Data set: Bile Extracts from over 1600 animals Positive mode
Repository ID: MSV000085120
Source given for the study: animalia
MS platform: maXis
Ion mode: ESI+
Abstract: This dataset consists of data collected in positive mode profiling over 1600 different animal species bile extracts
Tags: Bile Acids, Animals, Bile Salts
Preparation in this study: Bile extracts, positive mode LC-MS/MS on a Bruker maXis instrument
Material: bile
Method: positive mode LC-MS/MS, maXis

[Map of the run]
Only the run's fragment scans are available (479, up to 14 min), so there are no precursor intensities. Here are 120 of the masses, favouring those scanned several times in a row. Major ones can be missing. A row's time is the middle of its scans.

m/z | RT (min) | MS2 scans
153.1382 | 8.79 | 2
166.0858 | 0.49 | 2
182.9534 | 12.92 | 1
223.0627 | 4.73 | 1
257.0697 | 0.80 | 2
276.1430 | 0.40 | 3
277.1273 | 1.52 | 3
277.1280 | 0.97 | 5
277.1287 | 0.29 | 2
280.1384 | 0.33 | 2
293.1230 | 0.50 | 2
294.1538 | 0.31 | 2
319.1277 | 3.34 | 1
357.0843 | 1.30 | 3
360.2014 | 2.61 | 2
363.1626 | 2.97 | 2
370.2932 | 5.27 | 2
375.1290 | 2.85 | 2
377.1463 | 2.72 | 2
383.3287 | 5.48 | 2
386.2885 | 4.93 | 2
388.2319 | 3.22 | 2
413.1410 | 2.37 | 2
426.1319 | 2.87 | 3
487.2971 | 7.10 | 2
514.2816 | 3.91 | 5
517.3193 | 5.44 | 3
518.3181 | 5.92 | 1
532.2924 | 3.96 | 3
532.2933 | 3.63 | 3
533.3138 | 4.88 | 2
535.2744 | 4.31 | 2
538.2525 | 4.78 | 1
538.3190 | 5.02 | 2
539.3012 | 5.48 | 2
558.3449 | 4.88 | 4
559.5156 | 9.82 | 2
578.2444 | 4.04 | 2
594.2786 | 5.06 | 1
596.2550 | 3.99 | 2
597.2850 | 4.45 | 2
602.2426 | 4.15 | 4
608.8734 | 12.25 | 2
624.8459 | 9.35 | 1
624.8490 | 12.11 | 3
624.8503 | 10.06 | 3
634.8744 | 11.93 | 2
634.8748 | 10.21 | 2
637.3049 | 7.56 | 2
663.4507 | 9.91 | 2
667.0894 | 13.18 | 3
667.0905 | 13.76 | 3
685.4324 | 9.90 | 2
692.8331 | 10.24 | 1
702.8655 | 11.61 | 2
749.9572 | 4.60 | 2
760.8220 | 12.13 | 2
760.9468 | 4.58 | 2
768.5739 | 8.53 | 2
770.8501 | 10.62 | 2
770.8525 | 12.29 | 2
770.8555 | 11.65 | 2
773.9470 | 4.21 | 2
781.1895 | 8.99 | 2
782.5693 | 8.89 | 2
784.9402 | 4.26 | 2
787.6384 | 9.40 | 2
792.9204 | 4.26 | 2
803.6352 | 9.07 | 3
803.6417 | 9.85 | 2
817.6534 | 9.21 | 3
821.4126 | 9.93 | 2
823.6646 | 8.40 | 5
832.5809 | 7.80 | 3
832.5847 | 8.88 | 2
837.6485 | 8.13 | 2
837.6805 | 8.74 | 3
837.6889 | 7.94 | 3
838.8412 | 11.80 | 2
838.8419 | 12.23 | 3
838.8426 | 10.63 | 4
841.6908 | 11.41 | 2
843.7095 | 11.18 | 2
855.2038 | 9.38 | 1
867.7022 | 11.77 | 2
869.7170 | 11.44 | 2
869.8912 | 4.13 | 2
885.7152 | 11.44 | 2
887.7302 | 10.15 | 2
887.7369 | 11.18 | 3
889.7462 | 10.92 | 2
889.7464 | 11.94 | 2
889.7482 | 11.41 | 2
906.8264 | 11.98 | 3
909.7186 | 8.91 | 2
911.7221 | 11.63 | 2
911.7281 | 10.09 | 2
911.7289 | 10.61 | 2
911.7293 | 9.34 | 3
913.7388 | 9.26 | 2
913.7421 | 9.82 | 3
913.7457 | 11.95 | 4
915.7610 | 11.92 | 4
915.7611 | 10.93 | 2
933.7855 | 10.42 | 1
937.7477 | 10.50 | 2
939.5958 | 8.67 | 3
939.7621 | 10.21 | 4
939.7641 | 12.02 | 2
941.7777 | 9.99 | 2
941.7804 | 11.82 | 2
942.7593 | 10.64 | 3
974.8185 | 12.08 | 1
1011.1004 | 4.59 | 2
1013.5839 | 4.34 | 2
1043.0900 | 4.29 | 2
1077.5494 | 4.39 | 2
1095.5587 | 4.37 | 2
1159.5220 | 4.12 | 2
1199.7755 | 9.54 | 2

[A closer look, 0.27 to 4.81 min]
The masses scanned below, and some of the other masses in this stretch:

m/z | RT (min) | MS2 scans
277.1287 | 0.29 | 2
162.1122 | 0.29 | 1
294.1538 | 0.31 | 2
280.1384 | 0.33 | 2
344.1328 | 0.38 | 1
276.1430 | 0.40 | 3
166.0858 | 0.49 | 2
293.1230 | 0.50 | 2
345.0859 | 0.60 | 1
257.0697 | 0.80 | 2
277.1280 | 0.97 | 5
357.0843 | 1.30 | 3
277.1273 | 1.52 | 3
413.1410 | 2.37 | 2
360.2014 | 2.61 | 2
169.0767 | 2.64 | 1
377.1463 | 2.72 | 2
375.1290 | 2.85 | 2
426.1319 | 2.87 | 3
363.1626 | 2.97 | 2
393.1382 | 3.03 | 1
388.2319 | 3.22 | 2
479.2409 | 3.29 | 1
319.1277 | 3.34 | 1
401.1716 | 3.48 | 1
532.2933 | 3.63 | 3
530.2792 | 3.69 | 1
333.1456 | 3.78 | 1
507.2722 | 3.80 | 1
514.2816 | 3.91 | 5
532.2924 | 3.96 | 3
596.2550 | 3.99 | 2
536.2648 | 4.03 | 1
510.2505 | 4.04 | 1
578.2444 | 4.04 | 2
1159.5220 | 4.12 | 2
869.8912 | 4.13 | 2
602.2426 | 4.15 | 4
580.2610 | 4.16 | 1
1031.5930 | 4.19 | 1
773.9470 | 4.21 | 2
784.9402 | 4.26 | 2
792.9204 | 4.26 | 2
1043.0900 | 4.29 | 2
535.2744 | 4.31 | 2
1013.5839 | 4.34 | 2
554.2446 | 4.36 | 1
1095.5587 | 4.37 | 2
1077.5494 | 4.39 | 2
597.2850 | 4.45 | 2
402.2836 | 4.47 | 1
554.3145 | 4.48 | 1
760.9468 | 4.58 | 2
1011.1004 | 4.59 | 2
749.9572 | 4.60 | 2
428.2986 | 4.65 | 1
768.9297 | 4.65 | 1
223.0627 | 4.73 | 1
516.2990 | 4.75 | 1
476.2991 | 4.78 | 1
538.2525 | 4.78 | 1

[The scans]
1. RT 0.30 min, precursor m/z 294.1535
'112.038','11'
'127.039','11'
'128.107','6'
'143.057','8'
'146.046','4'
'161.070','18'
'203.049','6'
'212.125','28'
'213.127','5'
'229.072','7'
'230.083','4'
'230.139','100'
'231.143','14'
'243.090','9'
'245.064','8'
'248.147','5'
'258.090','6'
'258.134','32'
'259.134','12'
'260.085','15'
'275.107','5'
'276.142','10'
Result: Ion C12H24NO7+, likely [M+H]+ of C12H23NO7; structure open. (p = 0.95).
Peaks: m/z 112.038 C5H6NO2+; m/z 127.039 C6H7O3+; m/z 128.107 C7H14NO+; m/z 230.139 C11H20NO4+ (loss of CH2O2 + H2O); m/z 248.147 C11H22NO5+ (loss of CH2O2); m/z 258.134 C12H20NO5+ (loss of 2 H2O); m/z 276.142 C12H22NO6+ (loss of H2O)
Candidates for C12H23NO7 [M+H]+, with the chance of each: CC(C)CC(NC(C=O)C(O)C(O)C(O)CO)C(=O)O, p=0.06; CC(C)CC(NCC(=O)C(O)C(O)C(O)CO)C(=O)O, p=0.05; not listed, p=0.89

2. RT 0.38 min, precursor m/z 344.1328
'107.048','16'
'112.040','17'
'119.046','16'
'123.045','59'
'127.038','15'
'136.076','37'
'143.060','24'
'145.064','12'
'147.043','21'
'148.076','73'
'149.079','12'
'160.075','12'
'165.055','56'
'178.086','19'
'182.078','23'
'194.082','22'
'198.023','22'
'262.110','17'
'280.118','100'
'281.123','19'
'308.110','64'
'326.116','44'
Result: Likely N-Fructosyl tyrosine, O=C(O)C(Cc1ccc(O)cc1)NCC1(O)OC(CO)C(O)C1O or a close isomer (C15H21NO8, [M+H]+). (p = 0.79). Likely class: Carboxylic acids and derivatives.
Peaks: m/z 107.048 C7H7O+; m/z 112.040 C5H6NO2+; m/z 123.045 C7H7O2+; m/z 127.038 C6H7O3+; m/z 136.076 C8H10NO+; m/z 145.064 C10H9O+; m/z 147.043 C9H7O2+; m/z 148.076 C9H10NO+; m/z 160.075 C10H10NO+; m/z 165.055 C9H9O3+; m/z 178.086 C10H12NO2+; m/z 194.082 C10H12NO3+; m/z 198.023 C4H8NO8+; m/z 262.110 C14H16NO4+; m/z 280.118 C14H18NO5+ (loss of CH2O2 + H2O); m/z 308.110 C15H18NO6+ (loss of 2 H2O)
Candidates for C15H21NO8 [M+H]+, with the chance of each: N-(1-deoxy-fructopyranos-1-yl)-tyrosine betaine, O=C(O)C(Cc1ccc(O)cc1)NCC1(O)OCC(O)C(O)C1O, p=0.16; N-Fructosyl tyrosine, O=C(O)C(Cc1ccc(O)cc1)NCC1(O)OC(CO)C(O)C1O, p=0.16; O=C(O)C(Cc1ccc(O)cc1)NCC(=O)C(O)C(O)C(O)CO, p=0.04; not listed, p=0.64

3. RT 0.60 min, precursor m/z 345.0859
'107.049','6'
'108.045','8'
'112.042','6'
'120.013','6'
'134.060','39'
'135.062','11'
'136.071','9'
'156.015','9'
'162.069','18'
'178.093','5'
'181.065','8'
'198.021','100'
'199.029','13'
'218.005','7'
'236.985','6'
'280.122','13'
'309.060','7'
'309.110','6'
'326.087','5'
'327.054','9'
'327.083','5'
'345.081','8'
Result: Tentative formulas, best first: C17H14FN2O5+, score 0.10. Losses from the precursor: C6H10O4 to 199.029.

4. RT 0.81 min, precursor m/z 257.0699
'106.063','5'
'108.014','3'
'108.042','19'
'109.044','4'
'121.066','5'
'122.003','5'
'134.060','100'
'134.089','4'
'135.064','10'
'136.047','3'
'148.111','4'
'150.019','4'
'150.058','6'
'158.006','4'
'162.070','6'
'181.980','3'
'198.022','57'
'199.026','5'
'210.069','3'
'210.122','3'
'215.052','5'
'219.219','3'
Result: Best ion formula, uncertain: C9H13N4O3S+. (p = 0.68).
Peaks: m/z 106.063 C7H8N+; m/z 134.060 C8H8NO+; m/z 150.019 C7H4NO3+; m/z 198.022 C8H8NO3S+ (loss of CH5N3)
Candidates for C9H12N4O3S [M+H]+, with the chance of each: N-[4-(diaminomethylideneamino)sulfonylphenyl]acetamide, CC(=O)Nc1ccc(S(=O)(=O)N=C(N)N)cc1, p=0.35; not listed, p=0.65

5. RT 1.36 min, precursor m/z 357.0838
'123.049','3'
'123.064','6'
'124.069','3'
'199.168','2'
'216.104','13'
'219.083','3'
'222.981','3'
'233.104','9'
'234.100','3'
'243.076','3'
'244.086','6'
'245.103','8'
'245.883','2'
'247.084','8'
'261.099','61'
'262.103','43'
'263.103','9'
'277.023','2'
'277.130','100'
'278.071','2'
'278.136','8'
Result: Ion C13H17N4O6S+, likely [M+H]+ of C13H16N4O6S; structure open.

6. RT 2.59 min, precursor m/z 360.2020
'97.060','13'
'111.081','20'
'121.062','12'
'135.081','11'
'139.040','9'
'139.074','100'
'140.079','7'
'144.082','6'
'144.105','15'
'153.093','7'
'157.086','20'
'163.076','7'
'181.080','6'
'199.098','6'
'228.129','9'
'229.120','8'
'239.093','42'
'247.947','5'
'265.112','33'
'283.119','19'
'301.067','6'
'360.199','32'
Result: Ion C17H30NO7+, likely [M+H]+ of C17H29NO7; structure open. (p = 0.86).
Peaks: m/z 111.081 C7H11O+; m/z 135.081 C9H11O+; m/z 139.040 C7H7O3+; m/z 139.074 C8H11O2+; m/z 144.082 C10H10N+; m/z 157.086 C8H13O3+; m/z 163.076 C10H11O2+; m/z 199.098 C10H15O4+; m/z 229.120 C15H17O2+; m/z 283.119 C14H19O6+; m/z 360.199 C17H30NO7+ (precursor)

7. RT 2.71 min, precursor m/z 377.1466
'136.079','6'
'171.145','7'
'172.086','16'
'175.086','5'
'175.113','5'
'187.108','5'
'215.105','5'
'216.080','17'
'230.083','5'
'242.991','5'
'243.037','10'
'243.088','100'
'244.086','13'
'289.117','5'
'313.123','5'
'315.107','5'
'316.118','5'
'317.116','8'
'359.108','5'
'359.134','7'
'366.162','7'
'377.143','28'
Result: [M+H]+ of C17H20N4O6, probably Riboflavin, Cc1cc2nc3c(=O)[nH]c(=O)nc-3n(CC(O)C(O)C(O)CO)c2cc1C. (p = 0.73).
Peaks: m/z 172.086 C10H10N3+; m/z 175.086 C10H11N2O+; m/z 175.113 C12H15O+; m/z 187.108 C8H15N2O3+; m/z 215.105 C14H15O2+; m/z 216.080 C16H10N+; m/z 244.086 C16H10N3+; m/z 289.117 C15H17N2O4+ (loss of C2H4N2O2); m/z 315.107 C15H15N4O4+ from *C(O)C(O)Cn1c2nc(=O)[nH]c(=O)c-2nc2cc(C)c(C)cc21; m/z 317.116 C16H17N2O5+ (loss of CH4N2O); m/z 359.134 C17H19N4O5+ (loss of H2O); m/z 377.143 C17H21N4O6+ (precursor)
Candidates for C17H20N4O6 [M+H]+, with the chance of each: Riboflavin, Cc1cc2nc3c(=O)[nH]c(=O)nc-3n(CC(O)C(O)C(O)CO)c2cc1C, p=0.73; Cc1cc2nc(-c3nnco3)c(=O)n(CC(O)C(O)C(O)CO)c2cc1C, p=0.06; Cc1cc2nc3[nH]c(=O)n(CC(O)C(O)C(O)CO)c(=O)c3nc2cc1C, p=0.05; not listed, p=0.16

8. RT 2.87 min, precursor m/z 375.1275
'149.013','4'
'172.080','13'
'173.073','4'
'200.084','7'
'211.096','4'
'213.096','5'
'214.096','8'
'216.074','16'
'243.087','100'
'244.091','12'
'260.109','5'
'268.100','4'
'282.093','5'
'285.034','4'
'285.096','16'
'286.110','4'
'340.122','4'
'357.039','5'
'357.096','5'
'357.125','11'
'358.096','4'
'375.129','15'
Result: Ion C17H19N4O6+, likely [M+H]+ of C17H18N4O6; structure open. A better scan would help confirm this. (p = 0.71).
Peaks: m/z 213.096 C8H13N4O3+; m/z 214.096 C12H12N3O+; m/z 243.087 C12H11N4O2+; m/z 282.093 C13H16NO6+ (loss of C4H3N3); m/z 285.096 C14H13N4O3+ (loss of C3H6O3); m/z 375.129 C17H19N4O6+ (precursor)
Candidates for C17H18N4O6 [M+H]+, with the chance of each: 1-(a-ribofuranosyl)-lumichrome, Cc1cc2nc3c(=O)[nH]c(=O)n(C4OC(CO)C(O)C4O)c3nc2cc1C, p=0.15; Vitamin B2 aldehyde, Cc1cc2nc3c(=O)[nH]c(=O)nc-3n(CC(O)C(O)C(O)C=O)c2cc1C, p=0.07; Cc1cc2nc3c(=O)n(C4OC(CO)C(O)C4O)c(=O)nc-3[nH]c2cc1C (in silico), p=0.03; not listed, p=0.75

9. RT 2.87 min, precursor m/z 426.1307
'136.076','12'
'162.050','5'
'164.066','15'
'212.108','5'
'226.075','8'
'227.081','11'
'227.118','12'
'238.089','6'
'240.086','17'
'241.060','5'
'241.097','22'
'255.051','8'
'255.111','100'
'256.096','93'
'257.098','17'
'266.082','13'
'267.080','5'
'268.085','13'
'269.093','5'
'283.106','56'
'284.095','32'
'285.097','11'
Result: Tentative formulas, best first: C18H24N3O7S+, score 0.11.

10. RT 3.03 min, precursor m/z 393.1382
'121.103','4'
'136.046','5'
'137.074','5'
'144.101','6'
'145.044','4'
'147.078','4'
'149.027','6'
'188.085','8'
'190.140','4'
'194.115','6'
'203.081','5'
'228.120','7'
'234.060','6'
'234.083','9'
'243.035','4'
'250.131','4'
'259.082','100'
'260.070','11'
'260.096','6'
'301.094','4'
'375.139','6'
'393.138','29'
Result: Best ion formula, uncertain: C17H21N4O7+. (p = 0.55).
Peaks: m/z 144.101 C7H14NO2+; m/z 203.081 C11H11N2O2+; m/z 234.060 C8H12NO7+; m/z 243.035 C7H7N4O6+; m/z 250.131 C16H16N3+; m/z 301.094 C14H13N4O4+ (loss of C3H8O3); m/z 393.138 C17H21N4O7+ (precursor)
Candidates for C17H20N4O7 [M+H]+, with the chance of each: Cc1cc2nc3c(=O)[nH]c(=O)nc-3n(CC(O)C(O)C(O)CO)c2cc1CO, p=0.23; Riboflavol, Cc1cc2nc3c(=O)n(O)c(=O)nc-3n(CC(O)C(O)C(O)CO)c2cc1C, p=0.13; Cc1cc2c(cc1C)[n+]([O-])c1c(=O)[nH]c(=O)nc-1n2CC(O)C(O)C(O)CO, p=0.07; COc1cc2c(cc1C)nc1c(=O)[nH]c(=O)nc-1n2CC(O)C(O)C(O)CO, p=0.05; not listed, p=0.52

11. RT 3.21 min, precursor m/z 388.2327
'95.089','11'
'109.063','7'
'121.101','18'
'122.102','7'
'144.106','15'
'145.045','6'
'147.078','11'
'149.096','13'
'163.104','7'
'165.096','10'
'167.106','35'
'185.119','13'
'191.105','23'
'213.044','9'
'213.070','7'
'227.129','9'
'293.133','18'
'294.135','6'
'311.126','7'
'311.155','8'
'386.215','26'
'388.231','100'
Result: Unknown.

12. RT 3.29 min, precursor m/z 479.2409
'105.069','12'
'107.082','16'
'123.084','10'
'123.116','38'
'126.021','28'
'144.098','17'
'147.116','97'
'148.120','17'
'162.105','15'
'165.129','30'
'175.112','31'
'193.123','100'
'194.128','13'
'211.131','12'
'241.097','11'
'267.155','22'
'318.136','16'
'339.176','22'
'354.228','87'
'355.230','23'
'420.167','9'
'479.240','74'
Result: Best ion formula, uncertain: C26H39O6S+. Another ion of the same compound would help confirm this. (p = 0.62).
Peaks: m/z 105.069 C8H9+; m/z 123.116 C9H15+; m/z 147.116 C11H15+; m/z 165.129 C11H17O+; m/z 175.112 C12H15O+; m/z 193.123 C12H17O2+; m/z 211.131 C12H19O3+; m/z 339.176 C18H27O6+; m/z 479.240 C26H39O6S+ (precursor)

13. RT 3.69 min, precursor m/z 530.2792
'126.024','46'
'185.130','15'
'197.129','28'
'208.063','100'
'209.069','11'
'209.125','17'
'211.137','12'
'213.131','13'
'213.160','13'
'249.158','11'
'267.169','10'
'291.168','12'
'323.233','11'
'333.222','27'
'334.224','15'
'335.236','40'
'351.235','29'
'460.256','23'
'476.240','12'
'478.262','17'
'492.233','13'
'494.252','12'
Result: Best ion formula, uncertain: C26H44NO8S+. (p = 0.80).
Peaks: m/z 208.063 C7H14NO4S+; m/z 213.131 C12H21OS+; m/z 323.233 C23H31O+; m/z 334.224 C16H32NO6+; m/z 476.240 C26H38NO5S+ (loss of 3 H2O); m/z 494.252 C26H40NO6S+ (loss of 2 H2O)

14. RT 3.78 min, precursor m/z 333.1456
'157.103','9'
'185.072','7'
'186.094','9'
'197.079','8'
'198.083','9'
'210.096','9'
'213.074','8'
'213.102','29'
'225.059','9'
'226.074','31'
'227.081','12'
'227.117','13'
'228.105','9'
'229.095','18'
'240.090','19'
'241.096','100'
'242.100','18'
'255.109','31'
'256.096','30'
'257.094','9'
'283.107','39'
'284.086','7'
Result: Ion C17H21N2O5+, likely [M+H]+ of C17H20N2O5; structure open. (p = 0.89).
Peaks: m/z 185.072 C11H9N2O+; m/z 197.079 C10H13O4+; m/z 213.074 C10H13O5+; m/z 213.102 C13H13N2O+; m/z 227.117 C14H15N2O+; m/z 229.095 C13H13N2O2+; m/z 241.096 C14H13N2O2+ (loss of C3H8O3); m/z 256.096 C15H14NO3+ (loss of C2H7NO2); m/z 257.094 C14H13N2O3+ (loss of C3H8O2); m/z 283.107 C16H15N2O3+

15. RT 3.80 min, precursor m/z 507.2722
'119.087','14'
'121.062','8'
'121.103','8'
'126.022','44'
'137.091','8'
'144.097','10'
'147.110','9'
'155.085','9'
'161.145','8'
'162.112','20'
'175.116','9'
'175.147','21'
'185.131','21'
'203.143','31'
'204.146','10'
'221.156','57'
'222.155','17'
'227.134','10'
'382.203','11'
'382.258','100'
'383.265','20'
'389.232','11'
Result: Best ion formula, uncertain: C23H43N2O8S+. (p = 0.54).
Peaks: m/z 121.062 C3H9N2O3+; m/z 126.022 C2H8NO3S+; m/z 137.091 C4H13N2O3+; m/z 155.085 C12H11+; m/z 162.112 C7H16NO3+; m/z 175.116 C9H19OS+; m/z 175.147 C13H19+; m/z 185.131 C14H17+; m/z 203.143 C14H19O+; m/z 382.203 C20H32NO4S+; m/z 383.265 C18H39O8+; m/z 389.232 C20H37O5S+
Candidates for C23H42N2O8S [M+H]+, with the chance of each: C[N+](C)(C)CC(CC(=O)[O-])OC(=O)CCCCCCCC=CCCCC(=O)NCCS(=O)(=O)O (in silico), p=0.19; not listed, p=0.81

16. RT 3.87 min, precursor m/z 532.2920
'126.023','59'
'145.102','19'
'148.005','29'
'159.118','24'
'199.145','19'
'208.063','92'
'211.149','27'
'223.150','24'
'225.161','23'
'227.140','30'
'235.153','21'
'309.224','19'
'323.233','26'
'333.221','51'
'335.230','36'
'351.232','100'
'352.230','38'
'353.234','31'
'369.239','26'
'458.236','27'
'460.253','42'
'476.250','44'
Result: Best ion formula, uncertain: C26H46NO8S+. (p = 0.54).
Peaks: m/z 126.023 C2H8NO3S+; m/z 145.102 C11H13+; m/z 148.005 C4H6NO3S+; m/z 199.145 C15H19+; m/z 208.063 C7H14NO4S+; m/z 223.150 C14H23S+; m/z 225.161 C17H21+; m/z 227.140 C16H19O+; m/z 323.233 C23H31O+; m/z 352.230 C20H34NO2S+; m/z 369.239 C24H33O3+; m/z 460.253 C26H38NO4S+

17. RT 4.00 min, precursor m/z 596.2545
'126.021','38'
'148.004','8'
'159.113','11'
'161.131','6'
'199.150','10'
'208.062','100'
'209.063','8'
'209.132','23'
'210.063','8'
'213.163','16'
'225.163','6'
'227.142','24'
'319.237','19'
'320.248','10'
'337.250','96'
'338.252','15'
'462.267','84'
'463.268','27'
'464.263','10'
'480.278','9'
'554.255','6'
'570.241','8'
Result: [M+H]+ of C26H45NO10S2; a weak lead is 3-Sulfocholyltaurine, CC(CCC(=O)NCCS(=O)(=O)O)C1CCC2C3C(O)CC4CC(OS(=O)(=O)O)CCC4(C)C3CC(O)C12C or something close to it. (p = 0.52).
Peaks: m/z 126.021 C2H8NO3S+; m/z 161.131 C12H17+; m/z 209.132 C16H17+; m/z 210.063 C7H16NO2S2+; m/z 213.163 C16H21+; m/z 225.163 C17H21+; m/z 227.142 C16H19O+; m/z 319.237 C24H31+; m/z 337.250 C24H33O+; m/z 570.241 C24H44NO10S2+ (loss of C2H2)
Candidates for C26H45NO10S2 [M+H]+, with the chance of each: 3-Sulfocholyltaurine, CC(CCC(=O)NCCS(=O)(=O)O)C1CCC2C3C(O)CC4CC(OS(=O)(=O)O)CCC4(C)C3CC(O)C12C, p=0.40; CC(CCC(=O)NCCS(=O)(=O)O)C1CCC2C3C(OS(=O)(=O)O)CC4CC(O)CCC4(C)C3CC(O)C12C, p=0.13; CC(CCC(=O)NCCS(=O)(=O)O)C1CCC2C3C(OS(=O)(=O)O)C(O)C4CC(O)CCC4(C)C3CCC12C, p=0.06; not listed, p=0.41

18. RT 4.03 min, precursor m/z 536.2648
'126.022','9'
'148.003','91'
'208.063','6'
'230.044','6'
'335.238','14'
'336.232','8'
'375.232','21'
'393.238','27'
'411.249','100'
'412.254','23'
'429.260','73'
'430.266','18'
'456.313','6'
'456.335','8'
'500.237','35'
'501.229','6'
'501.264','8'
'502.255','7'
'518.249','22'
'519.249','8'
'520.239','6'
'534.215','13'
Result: Ion C26H43NNaO7S+, likely [M+Na]+ of C26H43NO7S; structure open. (p = 0.96).
Peaks: m/z 126.022 C2H8NO3S+; m/z 208.063 C7H14NO4S+; m/z 518.249 C26H41NNaO6S+ (loss of H2O)
Candidates for C26H43NO7S [M+Na]+, with the chance of each: 7-oxo-taurodeoxycholate, CC(CCC(=O)NCCS(=O)(=O)O)C1CCC2C3C(=O)CC4CC(O)CCC4(C)C3CC(O)C12C, p=0.26; not listed, p=0.74

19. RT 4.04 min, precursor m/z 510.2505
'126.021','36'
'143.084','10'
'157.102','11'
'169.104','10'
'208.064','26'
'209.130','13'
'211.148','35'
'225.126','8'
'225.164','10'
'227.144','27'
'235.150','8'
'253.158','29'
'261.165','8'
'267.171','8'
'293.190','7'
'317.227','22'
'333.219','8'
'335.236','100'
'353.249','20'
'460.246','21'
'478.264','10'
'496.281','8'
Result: Best ion formula, uncertain: C26H40NO7S+. (p = 0.86).
Peaks: m/z 126.021 C2H8NO3S+; m/z 143.084 C11H11+; m/z 169.104 C10H17S+; m/z 208.064 C7H14NO4S+; m/z 209.130 C16H17+; m/z 225.126 C16H17O+; m/z 253.158 C18H21O+; m/z 267.171 C19H23O+; m/z 333.219 C24H29O+

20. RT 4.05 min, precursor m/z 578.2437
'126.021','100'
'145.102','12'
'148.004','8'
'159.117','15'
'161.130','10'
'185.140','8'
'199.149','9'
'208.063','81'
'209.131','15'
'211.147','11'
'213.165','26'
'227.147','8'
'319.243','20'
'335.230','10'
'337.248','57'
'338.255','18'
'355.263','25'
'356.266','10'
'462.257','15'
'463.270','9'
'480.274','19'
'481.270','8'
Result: Elutes with scan 17, and together they fit one molecule, C26H45NO10S2, as [M+H]+ there and [M+H-H2O]+ here. The ion is then C26H44NO9S2+.
Peaks: m/z 126.021 C2H8NO3S+; m/z 145.102 C11H13+; m/z 159.117 C12H15+; m/z 161.130 C12H17+; m/z 208.063 C7H14NO4S+; m/z 209.131 C16H17+; m/z 211.147 C16H19+; m/z 227.147 C13H23OS+; m/z 337.248 C24H33O+; m/z 338.255 C16H36NO6+; m/z 480.274 C26H42NO5S+ (loss of H2O4S)

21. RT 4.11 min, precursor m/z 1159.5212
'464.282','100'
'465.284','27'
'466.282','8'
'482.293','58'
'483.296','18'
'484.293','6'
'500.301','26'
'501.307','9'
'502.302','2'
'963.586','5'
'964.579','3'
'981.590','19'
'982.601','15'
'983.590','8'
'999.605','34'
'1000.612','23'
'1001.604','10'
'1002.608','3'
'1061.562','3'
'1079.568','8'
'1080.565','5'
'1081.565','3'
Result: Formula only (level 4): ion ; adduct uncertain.

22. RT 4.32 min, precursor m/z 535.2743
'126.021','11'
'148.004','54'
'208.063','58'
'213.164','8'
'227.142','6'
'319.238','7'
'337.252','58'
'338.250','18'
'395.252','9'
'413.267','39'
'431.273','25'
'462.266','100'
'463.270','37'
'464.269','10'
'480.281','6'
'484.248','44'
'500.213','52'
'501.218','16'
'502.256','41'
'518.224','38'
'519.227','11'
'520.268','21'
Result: Best ion formula, uncertain: C27H44NaO7S+. Another ion of the same compound would help confirm this.

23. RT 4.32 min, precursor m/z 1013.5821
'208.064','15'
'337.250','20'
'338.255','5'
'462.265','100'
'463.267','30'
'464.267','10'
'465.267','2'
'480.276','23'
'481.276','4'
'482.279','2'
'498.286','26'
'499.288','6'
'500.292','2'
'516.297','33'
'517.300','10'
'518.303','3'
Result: Best ion formula, uncertain: C52H89N2O13S2+. Another ion of the same compound would help confirm this. (p = 0.51).
Peaks: m/z 208.064 C7H14NO4S+

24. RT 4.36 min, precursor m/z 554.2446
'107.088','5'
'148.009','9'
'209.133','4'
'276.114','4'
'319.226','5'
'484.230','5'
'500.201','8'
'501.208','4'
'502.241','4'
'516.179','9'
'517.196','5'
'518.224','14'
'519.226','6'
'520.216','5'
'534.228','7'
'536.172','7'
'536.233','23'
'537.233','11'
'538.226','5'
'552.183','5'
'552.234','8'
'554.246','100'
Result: Best ion formula, uncertain: C29H36N3O8+. A better scan would help confirm this. (p = 0.71).
Peaks: m/z 209.133 C16H17+; m/z 276.114 C17H14N3O+; m/z 319.226 C20H31O3+; m/z 484.230 C27H34NO7+ (loss of C2H2N2O); m/z 500.201 C25H30N3O8+ (loss of C4H6); m/z 518.224 C29H32N3O6+ (loss of 2 H2O); m/z 536.233 C29H34N3O7+ (loss of H2O); m/z 554.246 C29H36N3O8+ (precursor)

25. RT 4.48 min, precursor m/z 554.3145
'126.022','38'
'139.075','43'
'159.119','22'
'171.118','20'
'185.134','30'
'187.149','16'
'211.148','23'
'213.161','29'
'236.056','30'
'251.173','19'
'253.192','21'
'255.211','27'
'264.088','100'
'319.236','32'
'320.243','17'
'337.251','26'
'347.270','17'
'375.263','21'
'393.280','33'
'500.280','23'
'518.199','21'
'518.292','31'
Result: Ion formula C29H48NO7S+; adduct and structure open. (p = 0.98). Likely class: Steroids and steroid derivatives.
Peaks: m/z 126.022 C2H8NO3S+; m/z 139.075 C8H11O2+; m/z 159.119 C9H19S+; m/z 171.118 C13H15+; m/z 211.148 C16H19+; m/z 213.161 C16H21+; m/z 253.192 C19H25+; m/z 347.270 C26H35+; m/z 375.263 C27H35O+; m/z 500.280 C29H42NO4S+ (loss of 3 H2O); m/z 518.292 C29H44NO5S+ (loss of 2 H2O)

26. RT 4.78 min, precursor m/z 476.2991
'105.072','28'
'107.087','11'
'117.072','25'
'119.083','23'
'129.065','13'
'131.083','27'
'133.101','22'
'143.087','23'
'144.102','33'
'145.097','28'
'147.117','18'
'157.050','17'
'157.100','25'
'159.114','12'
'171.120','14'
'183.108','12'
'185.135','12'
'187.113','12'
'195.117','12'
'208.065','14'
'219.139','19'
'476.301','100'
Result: By mass alone: 107.087 C8H11+.

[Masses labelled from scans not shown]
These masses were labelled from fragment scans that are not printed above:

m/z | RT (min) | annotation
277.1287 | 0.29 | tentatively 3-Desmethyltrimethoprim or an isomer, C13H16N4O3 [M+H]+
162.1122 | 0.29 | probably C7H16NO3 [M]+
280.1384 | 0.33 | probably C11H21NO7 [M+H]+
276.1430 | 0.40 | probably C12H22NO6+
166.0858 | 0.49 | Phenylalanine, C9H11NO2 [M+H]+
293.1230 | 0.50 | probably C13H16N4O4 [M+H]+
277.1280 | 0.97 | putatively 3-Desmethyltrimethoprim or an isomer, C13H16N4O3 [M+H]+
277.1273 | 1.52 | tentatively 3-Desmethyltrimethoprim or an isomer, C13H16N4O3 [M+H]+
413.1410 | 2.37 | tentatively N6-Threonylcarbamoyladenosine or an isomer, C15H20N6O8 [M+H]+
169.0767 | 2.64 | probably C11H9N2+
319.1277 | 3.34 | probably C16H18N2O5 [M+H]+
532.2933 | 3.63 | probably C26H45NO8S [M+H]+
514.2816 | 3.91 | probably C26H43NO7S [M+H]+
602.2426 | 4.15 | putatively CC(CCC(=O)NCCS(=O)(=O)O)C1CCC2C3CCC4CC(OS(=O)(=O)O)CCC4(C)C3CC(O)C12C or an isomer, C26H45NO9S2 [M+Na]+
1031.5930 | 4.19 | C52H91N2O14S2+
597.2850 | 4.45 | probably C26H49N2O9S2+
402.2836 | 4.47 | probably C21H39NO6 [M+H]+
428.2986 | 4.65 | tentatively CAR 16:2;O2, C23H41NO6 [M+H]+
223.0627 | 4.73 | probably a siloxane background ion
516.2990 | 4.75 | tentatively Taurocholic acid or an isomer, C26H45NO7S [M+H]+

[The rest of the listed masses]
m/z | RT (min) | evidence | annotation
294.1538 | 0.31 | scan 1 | probably C12H23NO7 [M+H]+
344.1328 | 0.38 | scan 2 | likely N-Fructosyl tyrosine or an isomer, C15H21NO8 [M+H]+
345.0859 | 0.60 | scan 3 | unknown
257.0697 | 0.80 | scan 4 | tentatively C9H13N4O3S+
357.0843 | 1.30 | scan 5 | probably C13H16N4O6S [M+H]+
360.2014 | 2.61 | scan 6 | probably C17H29NO7 [M+H]+
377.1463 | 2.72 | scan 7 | likely Riboflavin, C17H20N4O6 [M+H]+
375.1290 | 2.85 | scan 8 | probably C17H18N4O6 [M+H]+
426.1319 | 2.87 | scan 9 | unknown
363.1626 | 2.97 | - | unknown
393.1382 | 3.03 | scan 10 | tentatively C17H21N4O7+
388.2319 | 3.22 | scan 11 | unknown
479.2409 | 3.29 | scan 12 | tentatively C26H39O6S+
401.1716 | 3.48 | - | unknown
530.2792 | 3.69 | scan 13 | tentatively C26H44NO8S+
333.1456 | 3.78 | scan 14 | probably C17H20N2O5 [M+H]+
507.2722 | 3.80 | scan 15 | tentatively C23H43N2O8S+
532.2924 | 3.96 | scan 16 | tentatively C26H46NO8S+
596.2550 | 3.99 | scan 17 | tentatively 3-Sulfocholyltaurine or an isomer, C26H45NO10S2 [M+H]+
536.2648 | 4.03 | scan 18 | probably C26H43NO7S [M+Na]+
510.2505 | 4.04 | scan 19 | tentatively C26H40NO7S+
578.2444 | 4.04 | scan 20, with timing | probably [M+H-H2O]+ of the molecule that gives 596.2550 (tentatively 3-Sulfocholyltaurine or an isomer)
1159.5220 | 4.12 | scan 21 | unknown
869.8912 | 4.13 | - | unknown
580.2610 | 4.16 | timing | probably [M+H]+ of the molecule that gives 602.2426 (C26H45NO9S2)
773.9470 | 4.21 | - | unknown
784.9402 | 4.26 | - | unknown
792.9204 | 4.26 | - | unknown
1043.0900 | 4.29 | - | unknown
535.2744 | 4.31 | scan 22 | tentatively C27H44NaO7S+
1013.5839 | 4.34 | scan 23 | tentatively C52H89N2O13S2+
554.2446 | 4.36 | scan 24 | tentatively C29H36N3O8+
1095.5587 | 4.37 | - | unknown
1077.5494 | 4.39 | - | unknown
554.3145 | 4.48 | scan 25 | C29H48NO7S+
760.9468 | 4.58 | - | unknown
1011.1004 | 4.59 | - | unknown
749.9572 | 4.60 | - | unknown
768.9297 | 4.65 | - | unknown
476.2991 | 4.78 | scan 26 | unknown
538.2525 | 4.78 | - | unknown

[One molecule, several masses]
- At 3.99 min, 2 masses probably come from one molecule, tentatively 3-Sulfocholyltaurine or an isomer (C26H45NO10S2): 596.2550 [M+H]+ and 578.2444 [M+H-H2O]+.
- At 4.15 min, 2 masses probably come from one molecule, putatively CC(CCC(=O)NCCS(=O)(=O)O)C1CCC2C3CCC4CC(OS(=O)(=O)O)CCC4(C)C3CC(O)C12C or an isomer (C26H45NO9S2): 602.2426 [M+Na]+ and 580.2610 [M+H]+.